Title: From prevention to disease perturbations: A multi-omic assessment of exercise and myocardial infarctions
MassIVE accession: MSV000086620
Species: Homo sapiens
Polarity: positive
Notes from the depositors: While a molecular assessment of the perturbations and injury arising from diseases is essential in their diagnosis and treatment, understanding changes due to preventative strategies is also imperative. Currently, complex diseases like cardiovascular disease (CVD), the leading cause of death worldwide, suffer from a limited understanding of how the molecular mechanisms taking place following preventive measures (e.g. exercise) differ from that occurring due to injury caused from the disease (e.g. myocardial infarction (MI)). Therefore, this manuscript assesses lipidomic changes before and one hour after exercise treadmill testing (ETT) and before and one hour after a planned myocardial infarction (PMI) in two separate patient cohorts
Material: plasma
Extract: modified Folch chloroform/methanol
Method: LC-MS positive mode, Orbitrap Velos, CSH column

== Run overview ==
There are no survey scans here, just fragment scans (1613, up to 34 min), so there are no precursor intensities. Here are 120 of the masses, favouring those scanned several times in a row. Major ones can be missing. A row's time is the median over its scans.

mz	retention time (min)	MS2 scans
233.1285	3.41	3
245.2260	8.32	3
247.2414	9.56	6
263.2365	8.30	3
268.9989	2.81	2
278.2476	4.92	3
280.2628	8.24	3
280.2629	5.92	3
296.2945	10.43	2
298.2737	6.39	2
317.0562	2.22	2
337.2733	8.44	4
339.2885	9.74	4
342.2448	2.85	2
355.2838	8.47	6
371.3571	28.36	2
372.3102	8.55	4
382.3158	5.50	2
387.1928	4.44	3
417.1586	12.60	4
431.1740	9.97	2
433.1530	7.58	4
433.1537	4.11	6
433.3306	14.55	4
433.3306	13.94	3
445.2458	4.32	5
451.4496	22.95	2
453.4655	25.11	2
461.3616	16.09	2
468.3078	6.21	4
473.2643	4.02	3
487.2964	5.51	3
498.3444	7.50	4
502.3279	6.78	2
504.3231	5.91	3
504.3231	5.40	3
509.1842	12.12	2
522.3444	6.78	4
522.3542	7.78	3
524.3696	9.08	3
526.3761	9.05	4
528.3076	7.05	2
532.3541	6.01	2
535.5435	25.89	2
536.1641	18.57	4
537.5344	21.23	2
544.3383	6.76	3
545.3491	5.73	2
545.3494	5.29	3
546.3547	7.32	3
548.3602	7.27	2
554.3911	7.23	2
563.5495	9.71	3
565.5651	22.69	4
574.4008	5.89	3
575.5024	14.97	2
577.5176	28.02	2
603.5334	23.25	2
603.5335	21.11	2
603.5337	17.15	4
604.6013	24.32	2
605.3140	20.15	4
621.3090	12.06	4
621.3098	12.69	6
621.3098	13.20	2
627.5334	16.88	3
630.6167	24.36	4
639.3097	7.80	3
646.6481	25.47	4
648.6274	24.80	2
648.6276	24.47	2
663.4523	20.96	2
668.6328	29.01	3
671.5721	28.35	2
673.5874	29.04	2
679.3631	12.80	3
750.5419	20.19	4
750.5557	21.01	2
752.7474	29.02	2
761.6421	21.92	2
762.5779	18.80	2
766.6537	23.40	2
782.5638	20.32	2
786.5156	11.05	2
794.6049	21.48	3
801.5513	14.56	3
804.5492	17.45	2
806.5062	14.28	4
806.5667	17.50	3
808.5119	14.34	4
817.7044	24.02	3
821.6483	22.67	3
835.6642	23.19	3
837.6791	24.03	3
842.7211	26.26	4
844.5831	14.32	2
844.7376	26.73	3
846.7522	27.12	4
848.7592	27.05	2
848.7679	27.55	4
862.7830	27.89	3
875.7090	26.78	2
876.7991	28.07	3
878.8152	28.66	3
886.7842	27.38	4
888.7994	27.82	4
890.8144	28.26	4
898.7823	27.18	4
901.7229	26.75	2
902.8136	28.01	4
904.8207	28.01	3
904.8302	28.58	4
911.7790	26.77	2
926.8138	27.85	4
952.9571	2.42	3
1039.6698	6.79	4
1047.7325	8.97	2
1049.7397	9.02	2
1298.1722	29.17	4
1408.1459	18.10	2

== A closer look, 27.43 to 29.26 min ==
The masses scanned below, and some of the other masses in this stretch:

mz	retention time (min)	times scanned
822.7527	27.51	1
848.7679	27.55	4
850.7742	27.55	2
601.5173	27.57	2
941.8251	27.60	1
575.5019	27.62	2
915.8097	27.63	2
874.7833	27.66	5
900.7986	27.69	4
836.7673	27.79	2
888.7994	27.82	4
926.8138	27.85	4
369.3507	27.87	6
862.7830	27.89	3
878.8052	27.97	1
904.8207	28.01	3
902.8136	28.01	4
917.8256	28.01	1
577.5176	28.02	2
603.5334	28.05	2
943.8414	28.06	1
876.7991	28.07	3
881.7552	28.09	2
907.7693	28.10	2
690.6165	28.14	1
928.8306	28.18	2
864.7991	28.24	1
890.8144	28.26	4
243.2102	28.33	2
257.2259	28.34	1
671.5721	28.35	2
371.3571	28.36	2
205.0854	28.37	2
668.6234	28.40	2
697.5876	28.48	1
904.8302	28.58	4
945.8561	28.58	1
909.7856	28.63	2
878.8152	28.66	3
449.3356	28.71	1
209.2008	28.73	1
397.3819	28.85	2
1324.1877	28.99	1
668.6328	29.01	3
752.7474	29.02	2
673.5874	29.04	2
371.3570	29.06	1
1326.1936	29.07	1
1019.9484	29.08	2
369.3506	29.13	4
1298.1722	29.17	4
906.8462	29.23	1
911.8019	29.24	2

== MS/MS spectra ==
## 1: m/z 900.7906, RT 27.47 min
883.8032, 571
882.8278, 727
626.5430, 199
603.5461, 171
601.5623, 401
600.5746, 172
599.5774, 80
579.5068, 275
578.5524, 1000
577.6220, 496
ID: Tentative composition C57H104NO6+. What was isolated is the M+2 isotope of that ion.

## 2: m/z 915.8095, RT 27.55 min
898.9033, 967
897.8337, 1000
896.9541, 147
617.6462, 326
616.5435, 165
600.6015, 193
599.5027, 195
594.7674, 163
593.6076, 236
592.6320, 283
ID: Composition C57H107N2O6+; not identified further. Another ion of the same compound would help confirm this.

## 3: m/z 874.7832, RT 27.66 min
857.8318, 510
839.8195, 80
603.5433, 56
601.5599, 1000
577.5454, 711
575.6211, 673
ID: Tentative composition C55H104NO6+. A better scan would help confirm this.

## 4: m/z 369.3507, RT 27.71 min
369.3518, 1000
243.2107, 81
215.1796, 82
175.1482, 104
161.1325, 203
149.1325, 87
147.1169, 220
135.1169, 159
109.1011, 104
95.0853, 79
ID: Composition C27H45+; not identified further. Estimated probability 1.00.
Annotated peaks: 95.0853 C7H11+; 109.1011 C8H13+; 135.1169 C10H15+; 147.1169 C11H15+; 149.1325 C11H17+; 161.1325 C12H17+; 175.1482 C13H19+; 215.1796 C16H23+; 243.2107 C18H27+; 369.3518 precursor

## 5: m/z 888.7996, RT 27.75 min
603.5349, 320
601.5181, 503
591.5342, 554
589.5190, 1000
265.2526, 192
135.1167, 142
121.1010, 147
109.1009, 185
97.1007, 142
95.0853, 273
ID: triacylglycerol; TG 53:3; C56H102O6; [M+NH4]+.
Annotated peaks: 95.0853 C7H11+; 97.1007 C7H13+; 109.1009 C8H13+; 121.1010 C9H13+; 135.1167 C10H15+; 265.2526 C18H33O+; 589.5190 C38H69O4+; 591.5342 C38H71O4+; 601.5181 C39H69O4+; 603.5349 C39H71O4+

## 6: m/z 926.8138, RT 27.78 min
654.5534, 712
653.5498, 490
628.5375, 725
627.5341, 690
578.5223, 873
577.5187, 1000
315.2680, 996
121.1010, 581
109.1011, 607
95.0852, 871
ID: Lipid: TG 56:5 (C59H104O6, [M+NH4]+). Sum composition; the individual chains are not resolved.
Annotated peaks: 95.0852 C7H11+; 109.1011 C8H13+; 121.1010 C9H13+; 315.2680 C22H35O+; 577.5187 C37H69O4+; 627.5341 C41H71O4+; 653.5498 C43H73O4+

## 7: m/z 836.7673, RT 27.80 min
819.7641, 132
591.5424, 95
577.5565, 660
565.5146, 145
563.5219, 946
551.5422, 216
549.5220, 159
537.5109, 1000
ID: Composition C52H102NO6+; not identified further. A better scan would help confirm this. Estimated probability 0.93.
Annotated peaks: 549.5220 C36H69O3+; 577.5565 C38H73O3+

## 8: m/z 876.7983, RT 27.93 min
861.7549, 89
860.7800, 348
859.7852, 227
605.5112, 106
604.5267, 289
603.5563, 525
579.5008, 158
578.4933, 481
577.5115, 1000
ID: Tentative composition C55H106NO6+.

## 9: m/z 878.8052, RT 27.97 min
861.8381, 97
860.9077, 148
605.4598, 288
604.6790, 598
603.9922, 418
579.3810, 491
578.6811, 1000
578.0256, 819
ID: Tentative composition C55H106NO6+. What was isolated is the M+2 isotope of that ion.

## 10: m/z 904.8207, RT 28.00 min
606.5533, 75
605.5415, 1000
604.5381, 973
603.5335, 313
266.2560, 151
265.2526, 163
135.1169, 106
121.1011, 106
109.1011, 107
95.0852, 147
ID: Tentative composition C57H108NO6+. What was isolated is the M+2 isotope of that ion.

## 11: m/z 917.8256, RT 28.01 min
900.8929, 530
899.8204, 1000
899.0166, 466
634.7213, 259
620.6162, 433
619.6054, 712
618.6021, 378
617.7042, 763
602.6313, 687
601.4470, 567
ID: Tentative composition C57H109N2O6+. A better scan would help confirm this.

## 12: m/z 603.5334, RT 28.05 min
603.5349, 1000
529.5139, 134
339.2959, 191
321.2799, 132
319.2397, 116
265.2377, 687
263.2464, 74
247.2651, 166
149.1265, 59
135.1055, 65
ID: Tentative composition C39H71O4+.

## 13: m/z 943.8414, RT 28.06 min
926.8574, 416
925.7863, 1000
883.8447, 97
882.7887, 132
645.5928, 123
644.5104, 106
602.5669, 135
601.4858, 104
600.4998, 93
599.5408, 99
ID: Tentative composition C59H111N2O6+. Another ion of the same compound would help confirm this.

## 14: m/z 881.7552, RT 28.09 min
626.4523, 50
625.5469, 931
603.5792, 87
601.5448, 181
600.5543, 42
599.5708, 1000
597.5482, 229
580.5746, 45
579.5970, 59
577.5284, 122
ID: Composition C55H102NaO6+; not identified further. A better scan would help confirm this.

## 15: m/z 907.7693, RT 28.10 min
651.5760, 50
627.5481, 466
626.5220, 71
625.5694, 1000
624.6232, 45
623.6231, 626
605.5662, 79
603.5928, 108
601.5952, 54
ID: Composition C57H104NaO6+; not identified further. A better scan would help confirm this.

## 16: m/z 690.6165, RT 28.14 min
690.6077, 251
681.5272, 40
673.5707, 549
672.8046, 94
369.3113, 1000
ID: Tentative composition C47H80NO2+. A better scan would help confirm this. Some main peaks are unassigned, so the spectrum may be mixed.

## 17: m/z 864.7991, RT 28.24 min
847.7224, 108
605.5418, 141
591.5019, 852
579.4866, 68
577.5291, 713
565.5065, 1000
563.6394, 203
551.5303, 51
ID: Tentative composition C54H106NO6+. A better scan would help confirm this.

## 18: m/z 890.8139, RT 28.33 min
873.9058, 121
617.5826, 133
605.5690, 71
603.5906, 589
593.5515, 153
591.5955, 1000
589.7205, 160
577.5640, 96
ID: Tentative composition C56H108NO6+. A better scan would help confirm this. Estimated probability 0.78.
Annotated peaks: 593.5515 C38H73O4+

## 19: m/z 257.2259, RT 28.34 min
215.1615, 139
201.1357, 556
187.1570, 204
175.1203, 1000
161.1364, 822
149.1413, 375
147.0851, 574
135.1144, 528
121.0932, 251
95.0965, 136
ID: Composition C19H29+; not identified further. A better scan would help confirm this. Some main peaks are unassigned, so the spectrum may be mixed.

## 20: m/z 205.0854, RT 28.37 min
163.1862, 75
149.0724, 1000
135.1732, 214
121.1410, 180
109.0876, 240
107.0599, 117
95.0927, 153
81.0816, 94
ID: Composition C12H13O3+; not identified further. A better scan would help confirm this. Some main peaks are unassigned, so the spectrum may be mixed.

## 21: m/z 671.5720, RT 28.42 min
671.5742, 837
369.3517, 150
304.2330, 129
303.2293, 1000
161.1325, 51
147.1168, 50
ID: A weak lead: CE 18:2, C45H76O2, [M+Na]+. Estimated probability 0.58.
Annotated peaks: 147.1168 C11H15+; 161.1325 C12H17+; 303.2293 C18H32NaO2+; 369.3517 C27H45+; 671.5742 precursor

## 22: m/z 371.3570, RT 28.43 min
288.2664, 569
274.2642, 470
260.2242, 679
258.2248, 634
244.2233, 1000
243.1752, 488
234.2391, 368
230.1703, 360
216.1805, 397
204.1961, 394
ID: Unassigned.

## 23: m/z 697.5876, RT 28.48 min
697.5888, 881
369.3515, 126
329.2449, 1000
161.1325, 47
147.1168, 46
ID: C47H78NaO2+; most likely C47H78O2 as [M+Na]+. No structure assigned. Estimated probability 0.95.
Annotated peaks: 147.1168 C11H15+; 161.1325 C12H17+; 329.2449 C20H34NaO2+; 369.3515 C27H45+; 697.5888 precursor

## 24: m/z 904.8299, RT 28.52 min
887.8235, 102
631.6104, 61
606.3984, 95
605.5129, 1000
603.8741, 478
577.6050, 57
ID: C57H110NO6+; most likely C57H106O6 as [M+NH4]+. No structure assigned. Estimated probability 0.81.
Annotated peaks: 605.5129 C38H69O5+

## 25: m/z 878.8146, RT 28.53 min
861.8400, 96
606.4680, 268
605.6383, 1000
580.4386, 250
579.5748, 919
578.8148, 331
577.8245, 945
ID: Tentative composition C55H108NO6+.

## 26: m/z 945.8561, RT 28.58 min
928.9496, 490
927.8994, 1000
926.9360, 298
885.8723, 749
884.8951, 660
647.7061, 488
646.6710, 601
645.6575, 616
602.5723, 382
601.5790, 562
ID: Tentative composition C59H113N2O6+. Another ion of the same compound would help confirm this.

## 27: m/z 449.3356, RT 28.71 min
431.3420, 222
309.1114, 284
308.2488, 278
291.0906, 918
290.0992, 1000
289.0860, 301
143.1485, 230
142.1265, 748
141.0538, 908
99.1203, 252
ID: Tentative composition C26H45N2O4+. A better scan would help confirm this. Some main peaks are unassigned, so the spectrum may be mixed.

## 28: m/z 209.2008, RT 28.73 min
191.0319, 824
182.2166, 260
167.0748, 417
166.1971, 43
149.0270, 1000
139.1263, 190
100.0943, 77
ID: Composition C13H25N2+; not identified further. A better scan would help confirm this. Some main peaks are unassigned, so the spectrum may be mixed.

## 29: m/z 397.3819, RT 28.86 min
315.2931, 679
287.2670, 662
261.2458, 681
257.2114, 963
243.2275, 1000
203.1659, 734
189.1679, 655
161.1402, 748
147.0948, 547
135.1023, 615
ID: Tentative composition C29H49+. A better scan would help confirm this. Some main peaks are unassigned, so the spectrum may be mixed.

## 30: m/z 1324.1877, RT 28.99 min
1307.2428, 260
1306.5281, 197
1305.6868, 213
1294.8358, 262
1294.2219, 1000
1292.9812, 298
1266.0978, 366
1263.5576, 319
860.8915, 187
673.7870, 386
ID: Tentative composition C90H156NaO4+. Another ion of the same compound would help confirm this.

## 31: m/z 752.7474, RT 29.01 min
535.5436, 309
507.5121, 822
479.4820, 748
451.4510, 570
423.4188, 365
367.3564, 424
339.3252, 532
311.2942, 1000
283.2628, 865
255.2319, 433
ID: Tentative composition C48H98NO4+. Estimated probability 0.70.
Annotated peaks: 255.2319 C16H31O2+; 283.2628 C18H35O2+; 311.2942 C20H39O2+; 339.3252 C22H43O2+; 367.3564 C24H47O2+; 423.4188 C28H55O2+; 451.4510 C30H59O2+; 479.4820 C32H63O2+; 507.5121 C34H67O2+; 535.5436 C36H71O2+

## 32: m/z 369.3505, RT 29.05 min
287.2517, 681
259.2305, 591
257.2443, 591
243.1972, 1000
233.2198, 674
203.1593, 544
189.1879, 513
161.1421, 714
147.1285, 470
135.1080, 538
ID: Tentative composition C27H45+. A better scan would help confirm this. Some main peaks are unassigned, so the spectrum may be mixed.

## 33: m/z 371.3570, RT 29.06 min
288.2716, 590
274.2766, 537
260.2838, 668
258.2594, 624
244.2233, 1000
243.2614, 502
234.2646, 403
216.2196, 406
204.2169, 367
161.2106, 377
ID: Tentative composition C27H45+. What was isolated is the M+2 isotope of that ion.

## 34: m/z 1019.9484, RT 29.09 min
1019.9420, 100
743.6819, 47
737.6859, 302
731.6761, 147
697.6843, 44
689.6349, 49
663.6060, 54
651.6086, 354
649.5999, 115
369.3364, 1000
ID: Tentative composition C72H123O2+. A better scan would help confirm this. Some main peaks are unassigned, so the spectrum may be mixed.

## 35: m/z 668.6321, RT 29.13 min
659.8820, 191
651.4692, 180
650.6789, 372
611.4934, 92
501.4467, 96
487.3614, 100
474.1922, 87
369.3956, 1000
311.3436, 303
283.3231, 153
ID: Tentative composition C45H82NO2+. Estimated probability 0.52.

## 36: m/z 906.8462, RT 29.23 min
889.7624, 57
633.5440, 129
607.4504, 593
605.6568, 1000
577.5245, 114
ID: Tentative composition C57H112NO6+.
Annotated peaks: 605.6568 C42H85O+

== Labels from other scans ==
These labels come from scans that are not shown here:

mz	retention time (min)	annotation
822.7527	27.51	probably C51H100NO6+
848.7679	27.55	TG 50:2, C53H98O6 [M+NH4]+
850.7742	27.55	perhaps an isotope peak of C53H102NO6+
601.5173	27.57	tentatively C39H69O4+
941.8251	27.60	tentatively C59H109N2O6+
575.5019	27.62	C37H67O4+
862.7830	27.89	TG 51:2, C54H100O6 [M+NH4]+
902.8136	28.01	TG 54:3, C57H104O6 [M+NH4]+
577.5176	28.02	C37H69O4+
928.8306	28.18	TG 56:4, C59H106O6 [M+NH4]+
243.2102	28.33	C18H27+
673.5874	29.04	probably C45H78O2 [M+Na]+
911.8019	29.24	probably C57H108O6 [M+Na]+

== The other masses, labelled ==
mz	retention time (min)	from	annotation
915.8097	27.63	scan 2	probably C57H107N2O6+
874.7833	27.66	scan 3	tentatively C55H104NO6+
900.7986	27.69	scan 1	perhaps an isotope peak of C57H104NO6+
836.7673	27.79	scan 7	probably C52H102NO6+
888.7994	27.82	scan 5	TG 53:3, C56H102O6 [M+NH4]+
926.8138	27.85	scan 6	TG 56:5, C59H104O6 [M+NH4]+
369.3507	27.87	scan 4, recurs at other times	C27H45+ (perhaps background, or a peak's tail)
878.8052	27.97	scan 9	perhaps an isotope peak of C55H106NO6+
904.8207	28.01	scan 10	perhaps an isotope peak of C57H108NO6+
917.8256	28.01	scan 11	tentatively C57H109N2O6+
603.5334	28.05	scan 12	tentatively C39H71O4+
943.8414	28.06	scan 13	tentatively C59H111N2O6+
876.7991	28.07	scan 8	tentatively C55H106NO6+
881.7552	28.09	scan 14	probably C55H102NaO6+
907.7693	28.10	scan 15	probably C57H104NaO6+
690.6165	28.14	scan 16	tentatively C47H80NO2+ (the spectrum may be mixed)
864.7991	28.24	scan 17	tentatively C54H106NO6+
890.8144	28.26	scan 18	tentatively C56H108NO6+
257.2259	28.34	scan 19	probably C19H29+ (the spectrum may be mixed)
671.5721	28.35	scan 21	tentatively CE 18:2, C45H76O2 [M+Na]+
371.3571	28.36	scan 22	unassigned
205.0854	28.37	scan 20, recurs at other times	probably C12H13O3+ (the spectrum may be mixed) (perhaps background, or a peak's tail)
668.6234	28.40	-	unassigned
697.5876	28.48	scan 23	probably C47H78O2 [M+Na]+
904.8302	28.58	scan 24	probably C57H106O6 [M+NH4]+
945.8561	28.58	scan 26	tentatively C59H113N2O6+
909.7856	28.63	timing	probably [M+Na]+ of the molecule that gives 904.8302 (C57H106O6)
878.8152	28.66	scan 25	tentatively C55H108NO6+
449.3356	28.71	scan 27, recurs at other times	tentatively C26H45N2O4+ (the spectrum may be mixed) (perhaps background, or a peak's tail)
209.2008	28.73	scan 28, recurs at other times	probably C13H25N2+ (the spectrum may be mixed) (perhaps background, or a peak's tail)
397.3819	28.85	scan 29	tentatively C29H49+ (the spectrum may be mixed)
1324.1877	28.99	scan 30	tentatively C90H156NaO4+
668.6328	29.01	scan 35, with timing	probably [M+NH4]+ of the molecule that gives 673.5874 (C45H78O2)
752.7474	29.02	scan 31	tentatively C48H98NO4+
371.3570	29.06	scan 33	perhaps an isotope peak of C27H45+
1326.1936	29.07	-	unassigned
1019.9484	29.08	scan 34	tentatively C72H123O2+ (the spectrum may be mixed)
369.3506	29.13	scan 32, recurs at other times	tentatively C27H45+ (the spectrum may be mixed) (perhaps background, or a peak's tail)
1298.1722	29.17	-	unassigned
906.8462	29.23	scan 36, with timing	probably [M+NH4]+ of the molecule that gives 911.8019 (C57H108O6)

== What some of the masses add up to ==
- At 28.58 min, 2 masses probably come from one molecule, C57H106O6: 904.8302 [M+NH4]+ and 909.7856 [M+Na]+.
- At 29.04 min, 2 masses probably come from one molecule, C45H78O2: 673.5874 [M+Na]+ and 668.6328 [M+NH4]+.
- At 29.24 min, 2 masses probably come from one molecule, C57H108O6: 911.8019 [M+Na]+ and 906.8462 [M+NH4]+.